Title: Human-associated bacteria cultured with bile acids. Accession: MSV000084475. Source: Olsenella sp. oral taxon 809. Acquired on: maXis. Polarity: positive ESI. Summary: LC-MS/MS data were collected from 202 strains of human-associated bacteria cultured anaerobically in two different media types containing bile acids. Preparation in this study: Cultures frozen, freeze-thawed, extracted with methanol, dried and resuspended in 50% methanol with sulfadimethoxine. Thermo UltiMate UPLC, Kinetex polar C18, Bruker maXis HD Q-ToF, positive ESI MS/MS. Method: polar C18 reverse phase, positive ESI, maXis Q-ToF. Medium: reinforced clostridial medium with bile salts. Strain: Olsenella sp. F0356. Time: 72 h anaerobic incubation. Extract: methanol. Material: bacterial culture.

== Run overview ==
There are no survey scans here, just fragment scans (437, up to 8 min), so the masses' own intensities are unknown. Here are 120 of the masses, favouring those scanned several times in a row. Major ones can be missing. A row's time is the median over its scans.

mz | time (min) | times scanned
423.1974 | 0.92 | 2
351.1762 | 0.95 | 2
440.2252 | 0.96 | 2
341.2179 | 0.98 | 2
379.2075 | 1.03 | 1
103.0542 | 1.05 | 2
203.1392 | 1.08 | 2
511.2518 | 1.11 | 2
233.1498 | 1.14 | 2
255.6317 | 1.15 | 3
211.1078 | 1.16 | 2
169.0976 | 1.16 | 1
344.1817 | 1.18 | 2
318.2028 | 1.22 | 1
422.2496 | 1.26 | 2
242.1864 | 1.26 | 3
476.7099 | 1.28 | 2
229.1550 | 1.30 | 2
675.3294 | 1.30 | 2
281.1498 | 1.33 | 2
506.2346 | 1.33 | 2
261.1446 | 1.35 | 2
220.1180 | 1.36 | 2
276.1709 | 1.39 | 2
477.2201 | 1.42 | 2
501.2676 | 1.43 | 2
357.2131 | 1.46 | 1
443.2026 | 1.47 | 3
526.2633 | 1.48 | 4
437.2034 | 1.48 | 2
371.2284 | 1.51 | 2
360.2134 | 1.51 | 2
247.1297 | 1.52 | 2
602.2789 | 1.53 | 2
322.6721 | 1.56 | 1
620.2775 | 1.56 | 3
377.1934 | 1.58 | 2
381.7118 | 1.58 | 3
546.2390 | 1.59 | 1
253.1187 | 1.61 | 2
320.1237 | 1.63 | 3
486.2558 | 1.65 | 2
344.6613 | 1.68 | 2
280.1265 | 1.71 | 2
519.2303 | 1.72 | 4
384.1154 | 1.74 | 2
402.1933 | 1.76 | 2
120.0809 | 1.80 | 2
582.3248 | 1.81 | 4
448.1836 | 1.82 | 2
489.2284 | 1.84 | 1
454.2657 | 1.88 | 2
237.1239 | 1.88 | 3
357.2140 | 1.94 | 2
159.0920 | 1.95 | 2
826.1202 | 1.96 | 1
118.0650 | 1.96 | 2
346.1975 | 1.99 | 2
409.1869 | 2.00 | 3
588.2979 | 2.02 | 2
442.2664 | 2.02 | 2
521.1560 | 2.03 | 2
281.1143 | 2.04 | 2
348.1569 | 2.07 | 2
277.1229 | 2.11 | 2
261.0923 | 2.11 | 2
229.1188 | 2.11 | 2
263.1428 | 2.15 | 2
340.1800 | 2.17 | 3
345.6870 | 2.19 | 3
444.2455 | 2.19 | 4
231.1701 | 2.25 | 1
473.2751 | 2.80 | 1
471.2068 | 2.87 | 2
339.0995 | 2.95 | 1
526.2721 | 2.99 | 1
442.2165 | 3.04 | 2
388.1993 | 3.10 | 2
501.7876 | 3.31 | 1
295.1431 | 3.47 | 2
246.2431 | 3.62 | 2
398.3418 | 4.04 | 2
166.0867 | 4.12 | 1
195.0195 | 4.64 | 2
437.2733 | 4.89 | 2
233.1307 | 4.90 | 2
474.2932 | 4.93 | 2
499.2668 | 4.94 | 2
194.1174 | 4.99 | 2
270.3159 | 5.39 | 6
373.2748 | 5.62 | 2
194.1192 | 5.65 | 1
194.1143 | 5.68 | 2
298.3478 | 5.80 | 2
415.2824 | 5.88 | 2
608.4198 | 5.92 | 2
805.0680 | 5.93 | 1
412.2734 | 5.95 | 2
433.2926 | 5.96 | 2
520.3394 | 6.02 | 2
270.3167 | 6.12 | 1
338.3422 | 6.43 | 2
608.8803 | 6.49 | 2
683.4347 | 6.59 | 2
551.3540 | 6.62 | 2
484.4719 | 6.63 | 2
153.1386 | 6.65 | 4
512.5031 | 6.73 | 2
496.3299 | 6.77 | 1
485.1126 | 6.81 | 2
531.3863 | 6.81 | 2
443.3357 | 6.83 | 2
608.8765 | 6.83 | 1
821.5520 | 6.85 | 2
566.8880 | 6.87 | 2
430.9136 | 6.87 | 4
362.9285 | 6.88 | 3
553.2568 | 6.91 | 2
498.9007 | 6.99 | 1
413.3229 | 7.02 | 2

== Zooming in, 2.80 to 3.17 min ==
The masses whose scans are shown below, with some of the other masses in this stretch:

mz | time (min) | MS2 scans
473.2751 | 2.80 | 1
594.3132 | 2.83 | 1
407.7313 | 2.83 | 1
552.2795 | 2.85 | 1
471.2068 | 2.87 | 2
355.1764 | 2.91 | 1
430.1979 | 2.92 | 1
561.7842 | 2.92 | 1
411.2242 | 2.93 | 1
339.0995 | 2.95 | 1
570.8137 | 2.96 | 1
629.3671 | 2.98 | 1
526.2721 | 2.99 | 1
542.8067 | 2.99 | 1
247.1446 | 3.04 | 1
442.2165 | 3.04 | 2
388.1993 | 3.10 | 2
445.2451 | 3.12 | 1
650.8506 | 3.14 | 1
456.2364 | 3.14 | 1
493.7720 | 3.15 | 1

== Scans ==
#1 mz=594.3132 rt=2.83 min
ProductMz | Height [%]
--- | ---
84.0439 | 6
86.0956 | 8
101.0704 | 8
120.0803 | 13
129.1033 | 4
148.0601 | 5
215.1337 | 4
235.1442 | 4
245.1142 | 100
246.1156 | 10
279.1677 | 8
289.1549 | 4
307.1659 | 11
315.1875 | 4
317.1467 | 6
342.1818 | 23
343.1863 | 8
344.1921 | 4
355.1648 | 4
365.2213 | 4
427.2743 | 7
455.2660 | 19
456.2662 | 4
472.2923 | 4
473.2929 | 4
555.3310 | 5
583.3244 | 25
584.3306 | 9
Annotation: Low-mass fragments fit 120.0803 C8H10N+, 101.0704 C4H9N2O+, 86.0956 C5H12N+, 84.0439 C4H6NO+.

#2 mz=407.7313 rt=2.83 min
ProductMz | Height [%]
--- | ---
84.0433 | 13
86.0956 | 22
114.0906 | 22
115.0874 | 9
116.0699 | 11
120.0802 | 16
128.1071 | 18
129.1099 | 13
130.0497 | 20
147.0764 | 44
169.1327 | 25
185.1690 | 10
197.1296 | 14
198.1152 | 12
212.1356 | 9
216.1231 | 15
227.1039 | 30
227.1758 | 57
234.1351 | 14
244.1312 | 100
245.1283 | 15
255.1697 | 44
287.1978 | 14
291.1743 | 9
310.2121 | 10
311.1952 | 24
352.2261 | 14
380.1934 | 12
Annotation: Low-mass fragments fit 147.0764 C5H11N2O3+, 130.0497 C5H8NO3+, 120.0802 C8H10N+, 116.0699 C5H10NO2+, 115.0874 C5H11N2O+, 86.0956 C5H12N+. Often a marker: 120.0802 (phenylalanine immonium), 86.0956 (leucine or isoleucine immonium); isomers are possible.

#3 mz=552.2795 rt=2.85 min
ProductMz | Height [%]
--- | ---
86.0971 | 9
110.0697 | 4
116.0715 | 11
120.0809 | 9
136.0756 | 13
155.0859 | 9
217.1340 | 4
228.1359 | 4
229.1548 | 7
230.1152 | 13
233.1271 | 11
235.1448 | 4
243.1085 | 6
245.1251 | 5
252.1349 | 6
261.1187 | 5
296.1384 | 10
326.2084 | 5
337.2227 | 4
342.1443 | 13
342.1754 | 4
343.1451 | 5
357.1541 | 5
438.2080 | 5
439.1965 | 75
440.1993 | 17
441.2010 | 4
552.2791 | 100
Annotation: Tentatively CCC(C)C(NC(=O)C1CCCN1C(=O)C(Cc1ccccc1)NC(=O)C1CCCN1C(=O)CN)C(=O)O or a related isomer (C27H39N5O6, [M+Na]+). Estimated probability 0.51.
Structure candidates for C27H39N5O6 [M+Na]+, most likely first:
- 0.11 CCC(C)C(NC(=O)C1CCCN1C(=O)C(Cc1ccccc1)NC(=O)C1CCCN1C(=O)CN)C(=O)O
- 0.05 CC(C)CC(NC(=O)C1CCCN1C(=O)C(Cc1ccccc1)NC(=O)C1CCCN1C(=O)CN)C(=O)O
- 0.84 other
Annotated peaks:
- m/z 86.0971 C5H12N+
- m/z 110.0697 C3H9N3Na+
- m/z 116.0715 C5H10NO2+
- m/z 120.0809 C8H10N+
- m/z 136.0756 C8H10NO+
- m/z 155.0859 C12H11+
- m/z 217.1340 C13H17N2O+
- m/z 228.1359 C13H19NNaO+
- m/z 229.1548 C11H21N2O3+
- m/z 230.1152 C12H17NNaO2+
- m/z 233.1271 C11H18N2NaO2+
- m/z 243.1085 C9H15N4O4+
- m/z 552.2791 C27H39N5NaO6+ (precursor)

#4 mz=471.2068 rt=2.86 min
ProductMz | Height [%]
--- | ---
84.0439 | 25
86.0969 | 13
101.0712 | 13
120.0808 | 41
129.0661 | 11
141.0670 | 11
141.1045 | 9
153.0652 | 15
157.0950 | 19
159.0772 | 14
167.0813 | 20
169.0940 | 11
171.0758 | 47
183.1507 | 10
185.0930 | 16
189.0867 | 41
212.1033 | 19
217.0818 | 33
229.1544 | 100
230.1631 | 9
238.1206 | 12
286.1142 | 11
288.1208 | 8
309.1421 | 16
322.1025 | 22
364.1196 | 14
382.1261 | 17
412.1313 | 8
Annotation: Low-mass fragments fit 171.0758 C7H11N2O3+, 129.0661 C5H9N2O2+, 120.0808 C8H10N+, 101.0712 C4H9N2O+, 86.0969 C5H12N+, 84.0439 C4H6NO+. Often a marker: 120.0808 (phenylalanine immonium), 84.0439 (glutamate or glutamine fragment); isomers are possible.

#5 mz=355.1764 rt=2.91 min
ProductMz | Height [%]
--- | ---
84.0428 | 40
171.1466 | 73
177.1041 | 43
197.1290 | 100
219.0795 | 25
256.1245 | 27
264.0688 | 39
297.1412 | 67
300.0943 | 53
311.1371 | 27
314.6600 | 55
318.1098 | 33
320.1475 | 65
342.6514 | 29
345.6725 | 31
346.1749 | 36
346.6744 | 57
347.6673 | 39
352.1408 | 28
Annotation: Ion formula probably C19H23N4O3+. This scan alone may not settle the call. Much of the strong signal is not assigned to this ion.

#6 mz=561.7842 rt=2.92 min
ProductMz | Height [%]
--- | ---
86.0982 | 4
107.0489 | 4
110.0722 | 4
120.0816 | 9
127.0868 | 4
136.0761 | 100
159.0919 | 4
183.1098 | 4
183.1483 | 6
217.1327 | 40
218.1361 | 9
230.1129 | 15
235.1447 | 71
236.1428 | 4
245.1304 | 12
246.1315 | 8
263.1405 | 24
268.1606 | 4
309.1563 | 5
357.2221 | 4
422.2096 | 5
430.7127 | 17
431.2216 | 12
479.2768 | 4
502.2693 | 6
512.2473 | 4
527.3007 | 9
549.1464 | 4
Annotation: Low-mass fragments fit 136.0761 C8H10NO+, 120.0816 C8H10N+. Often a marker: 136.0761 (tyrosine immonium); isomers are possible.

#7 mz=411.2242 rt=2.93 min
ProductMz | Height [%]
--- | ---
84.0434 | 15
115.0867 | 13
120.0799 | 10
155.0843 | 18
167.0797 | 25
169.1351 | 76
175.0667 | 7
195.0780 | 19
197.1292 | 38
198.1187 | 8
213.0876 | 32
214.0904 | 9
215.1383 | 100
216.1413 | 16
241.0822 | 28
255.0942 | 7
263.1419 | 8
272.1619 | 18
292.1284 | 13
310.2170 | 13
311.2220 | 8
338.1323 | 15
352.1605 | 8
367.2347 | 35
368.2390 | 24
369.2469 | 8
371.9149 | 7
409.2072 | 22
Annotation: Ion formula probably C19H31N4O6+. This scan alone may not settle the call. Estimated probability 0.77.
Annotated peaks:
- m/z 115.0867 C5H11N2O+
- m/z 120.0799 C8H10N+
- m/z 197.1292 C10H17N2O2+
- m/z 213.0876 C9H13N2O4+
- m/z 215.1383 C10H19N2O3+
- m/z 241.0822 C10H13N2O5+
- m/z 292.1284 C14H18N3O4+
- m/z 367.2347 C18H31N4O4+

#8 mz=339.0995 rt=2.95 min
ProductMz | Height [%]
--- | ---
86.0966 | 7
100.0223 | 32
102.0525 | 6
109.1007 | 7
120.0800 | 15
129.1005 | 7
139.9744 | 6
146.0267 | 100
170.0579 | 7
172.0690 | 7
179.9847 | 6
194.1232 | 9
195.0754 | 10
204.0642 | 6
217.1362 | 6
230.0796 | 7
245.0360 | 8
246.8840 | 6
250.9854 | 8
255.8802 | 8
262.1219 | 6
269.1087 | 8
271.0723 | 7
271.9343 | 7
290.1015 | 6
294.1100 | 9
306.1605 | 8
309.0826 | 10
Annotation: C15H19N2O5S+; most likely C15H18N2O5S as [M+H]+. No structure assigned. This scan alone may not settle the call. Estimated probability 0.73.
Annotated peaks:
- m/z 86.0966 C5H12N+
- m/z 100.0223 C4H6NS+
- m/z 109.1007 C8H13+
- m/z 120.0800 C8H10N+
- m/z 146.0267 C5H8NO2S+
- m/z 195.0754 C9H11N2O3+
- m/z 271.0723 C14H11N2O4+
- m/z 290.1015 C15H16NO5+

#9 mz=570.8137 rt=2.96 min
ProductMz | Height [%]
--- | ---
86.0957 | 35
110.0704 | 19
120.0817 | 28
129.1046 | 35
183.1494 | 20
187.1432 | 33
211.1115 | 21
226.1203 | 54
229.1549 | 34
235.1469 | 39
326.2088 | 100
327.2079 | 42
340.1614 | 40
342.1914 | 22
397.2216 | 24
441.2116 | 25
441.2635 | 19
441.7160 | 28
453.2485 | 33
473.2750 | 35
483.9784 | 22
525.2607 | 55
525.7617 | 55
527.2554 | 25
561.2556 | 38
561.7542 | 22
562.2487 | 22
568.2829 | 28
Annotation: Low-mass fragments fit 120.0817 C8H10N+, 110.0704 C5H8N3+, 86.0957 C5H12N+. Often a marker: 120.0817 (phenylalanine immonium), 110.0704 (histidine immonium), 86.0957 (leucine or isoleucine immonium); isomers are possible.

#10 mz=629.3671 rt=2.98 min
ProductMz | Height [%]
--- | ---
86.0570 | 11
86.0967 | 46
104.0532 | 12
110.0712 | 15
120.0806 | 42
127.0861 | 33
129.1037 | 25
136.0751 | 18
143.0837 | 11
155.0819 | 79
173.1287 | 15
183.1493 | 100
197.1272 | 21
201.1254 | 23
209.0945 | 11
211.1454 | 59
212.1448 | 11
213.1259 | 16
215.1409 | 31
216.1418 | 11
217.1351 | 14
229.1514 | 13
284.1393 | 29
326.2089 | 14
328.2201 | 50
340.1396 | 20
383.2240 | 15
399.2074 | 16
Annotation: Ion formula probably C32H49N6O7+. This scan alone may not settle the call. Estimated probability 0.78.
Structure candidates for C32H48N6O7 [M+H]+, most likely first:
- 0.15 CCC(C)C(NC(=O)C1CCCN1C(=O)C(Cc1ccccc1)NC(=O)C1CCCN1C(=O)CN)C(=O)NC(C(=O)O)C(C)C
- 0.85 other
Annotated peaks:
- m/z 86.0967 C5H12N+
- m/z 110.0712 C5H8N3+
- m/z 120.0806 C8H10N+
- m/z 127.0861 C6H11N2O+
- m/z 136.0751 C8H10NO+
- m/z 155.0819 C7H11N2O2+
- m/z 173.1287 C8H17N2O2+
- m/z 183.1493 C10H19N2O+
- m/z 197.1272 C8H15N5O+•
- m/z 201.1254 C12H15N3+•
- m/z 209.0945 C13H11N3+•
- m/z 211.1454 C11H19N2O2+
- m/z 212.1448 C15H18N+
- m/z 213.1259 C13H15N3+•
- m/z 215.1409 C13H17N3+•
- m/z 284.1393 C16H18N3O2+
- m/z 326.2089 C16H28N3O4+
- m/z 328.2201 C11H30N5O6+

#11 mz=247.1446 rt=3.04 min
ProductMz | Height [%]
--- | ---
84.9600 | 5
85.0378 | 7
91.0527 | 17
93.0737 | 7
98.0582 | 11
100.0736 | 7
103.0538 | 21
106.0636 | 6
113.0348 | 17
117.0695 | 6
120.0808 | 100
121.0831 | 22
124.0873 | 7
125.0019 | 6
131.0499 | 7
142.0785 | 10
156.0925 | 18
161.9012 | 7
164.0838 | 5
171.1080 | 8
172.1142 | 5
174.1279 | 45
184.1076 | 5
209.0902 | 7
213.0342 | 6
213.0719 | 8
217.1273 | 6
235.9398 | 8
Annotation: Ion formula probably C14H19N2O2+. Estimated probability 0.80. Class: Carboxylic acids and derivatives.
Annotated peaks:
- m/z 103.0538 C8H7+
- m/z 113.0348 C4H5N2O2+
- m/z 117.0695 C9H9+
- m/z 120.0808 C8H10N+
- m/z 131.0499 C9H7O+
- m/z 156.0925 C12H12+•
- m/z 174.1279 C12H16N+

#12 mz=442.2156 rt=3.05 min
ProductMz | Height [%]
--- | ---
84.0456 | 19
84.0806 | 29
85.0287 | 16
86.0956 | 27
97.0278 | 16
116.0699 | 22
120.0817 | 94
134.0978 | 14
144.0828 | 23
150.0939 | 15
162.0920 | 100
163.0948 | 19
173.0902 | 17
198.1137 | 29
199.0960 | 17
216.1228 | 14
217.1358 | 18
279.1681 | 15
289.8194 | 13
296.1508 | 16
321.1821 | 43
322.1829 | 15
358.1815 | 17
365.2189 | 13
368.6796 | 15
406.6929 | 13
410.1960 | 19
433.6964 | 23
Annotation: Low-mass fragments fit 120.0817 C8H10N+, 116.0699 C5H10NO2+, 86.0956 C5H12N+, 85.0287 C4H5O2+, 84.0806 C5H10N+. Often a marker: 120.0817 (phenylalanine immonium), 86.0956 (leucine or isoleucine immonium), 84.0806 (lysine or pipecolate immonium); isomers are possible.

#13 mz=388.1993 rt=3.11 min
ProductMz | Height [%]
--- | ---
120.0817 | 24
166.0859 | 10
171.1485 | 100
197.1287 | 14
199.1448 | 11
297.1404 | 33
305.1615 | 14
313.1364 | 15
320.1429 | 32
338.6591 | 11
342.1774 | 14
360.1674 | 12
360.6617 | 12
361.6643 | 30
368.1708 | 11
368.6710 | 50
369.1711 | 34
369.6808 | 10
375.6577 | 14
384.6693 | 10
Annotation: Neutral losses: C2H4 to 360.1674. Low-mass fragments fit 120.0817 C8H10N+. Often a marker: 120.0817 (phenylalanine immonium); isomers are possible.

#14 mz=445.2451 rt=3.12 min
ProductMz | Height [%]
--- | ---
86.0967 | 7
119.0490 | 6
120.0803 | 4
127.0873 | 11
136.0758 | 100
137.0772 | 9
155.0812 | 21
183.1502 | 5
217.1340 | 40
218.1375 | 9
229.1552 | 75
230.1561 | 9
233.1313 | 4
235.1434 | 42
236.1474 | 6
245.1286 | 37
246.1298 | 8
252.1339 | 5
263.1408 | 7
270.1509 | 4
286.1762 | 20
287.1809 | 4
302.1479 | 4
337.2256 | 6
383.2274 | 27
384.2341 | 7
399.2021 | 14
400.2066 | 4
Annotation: Neutral losses: C2H6O to 399.2021. Low-mass fragments fit 127.0873 C6H11N2O+, 86.0967 C5H12N+. Tentative formulas, best first: C23H33N4O5+, score 0.14.

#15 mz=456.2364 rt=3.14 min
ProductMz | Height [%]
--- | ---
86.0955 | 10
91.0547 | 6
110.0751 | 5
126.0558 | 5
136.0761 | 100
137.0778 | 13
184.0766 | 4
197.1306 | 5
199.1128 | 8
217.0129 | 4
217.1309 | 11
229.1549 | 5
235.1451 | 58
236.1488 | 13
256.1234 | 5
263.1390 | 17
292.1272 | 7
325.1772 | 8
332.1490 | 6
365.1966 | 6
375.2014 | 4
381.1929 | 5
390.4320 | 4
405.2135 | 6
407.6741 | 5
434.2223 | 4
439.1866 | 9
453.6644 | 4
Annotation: Ion formula probably C19H39NO9P+. The call may need more than this one scan. Estimated probability 0.67.
Annotated peaks:
- m/z 86.0955 C5H12N+
- m/z 91.0547 C7H7+
- m/z 126.0558 C6H8NO2+
- m/z 136.0761 C8H10NO+
- m/z 184.0766 C12H10NO+
- m/z 197.1306 C8H22O3P+
- m/z 199.1128 C14H15O+
- m/z 235.1451 C11H24O3P+
- m/z 325.1772 C14H30O6P+
- m/z 332.1490 C11H27NO8P+

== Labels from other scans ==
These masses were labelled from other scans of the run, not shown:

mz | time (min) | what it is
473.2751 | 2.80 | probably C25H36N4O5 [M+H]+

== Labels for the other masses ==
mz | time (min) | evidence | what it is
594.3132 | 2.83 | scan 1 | unknown
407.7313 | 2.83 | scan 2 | unknown
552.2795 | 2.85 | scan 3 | tentatively CCC(C)C(NC(=O)C1CCCN1C(=O)C(Cc1ccccc1)NC(=O)C1CCCN1C(=O)CN)C(=O)O or an isomer, C27H39N5O6 [M+Na]+
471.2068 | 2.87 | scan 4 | unknown
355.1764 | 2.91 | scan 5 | tentatively C19H23N4O3+ (the spectrum may be mixed)
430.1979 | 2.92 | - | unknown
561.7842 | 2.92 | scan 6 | unknown
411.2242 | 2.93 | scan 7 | tentatively C19H31N4O6+
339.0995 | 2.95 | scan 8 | probably C15H18N2O5S [M+H]+
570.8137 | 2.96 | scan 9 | unknown
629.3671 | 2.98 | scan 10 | tentatively C32H49N6O7+
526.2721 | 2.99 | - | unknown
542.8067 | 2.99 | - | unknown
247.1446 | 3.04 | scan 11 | tentatively C14H19N2O2+
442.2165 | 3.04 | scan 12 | unknown
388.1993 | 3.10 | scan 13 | unknown
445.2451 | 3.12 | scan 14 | unknown
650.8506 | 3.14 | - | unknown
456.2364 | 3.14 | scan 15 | tentatively C19H39NO9P+
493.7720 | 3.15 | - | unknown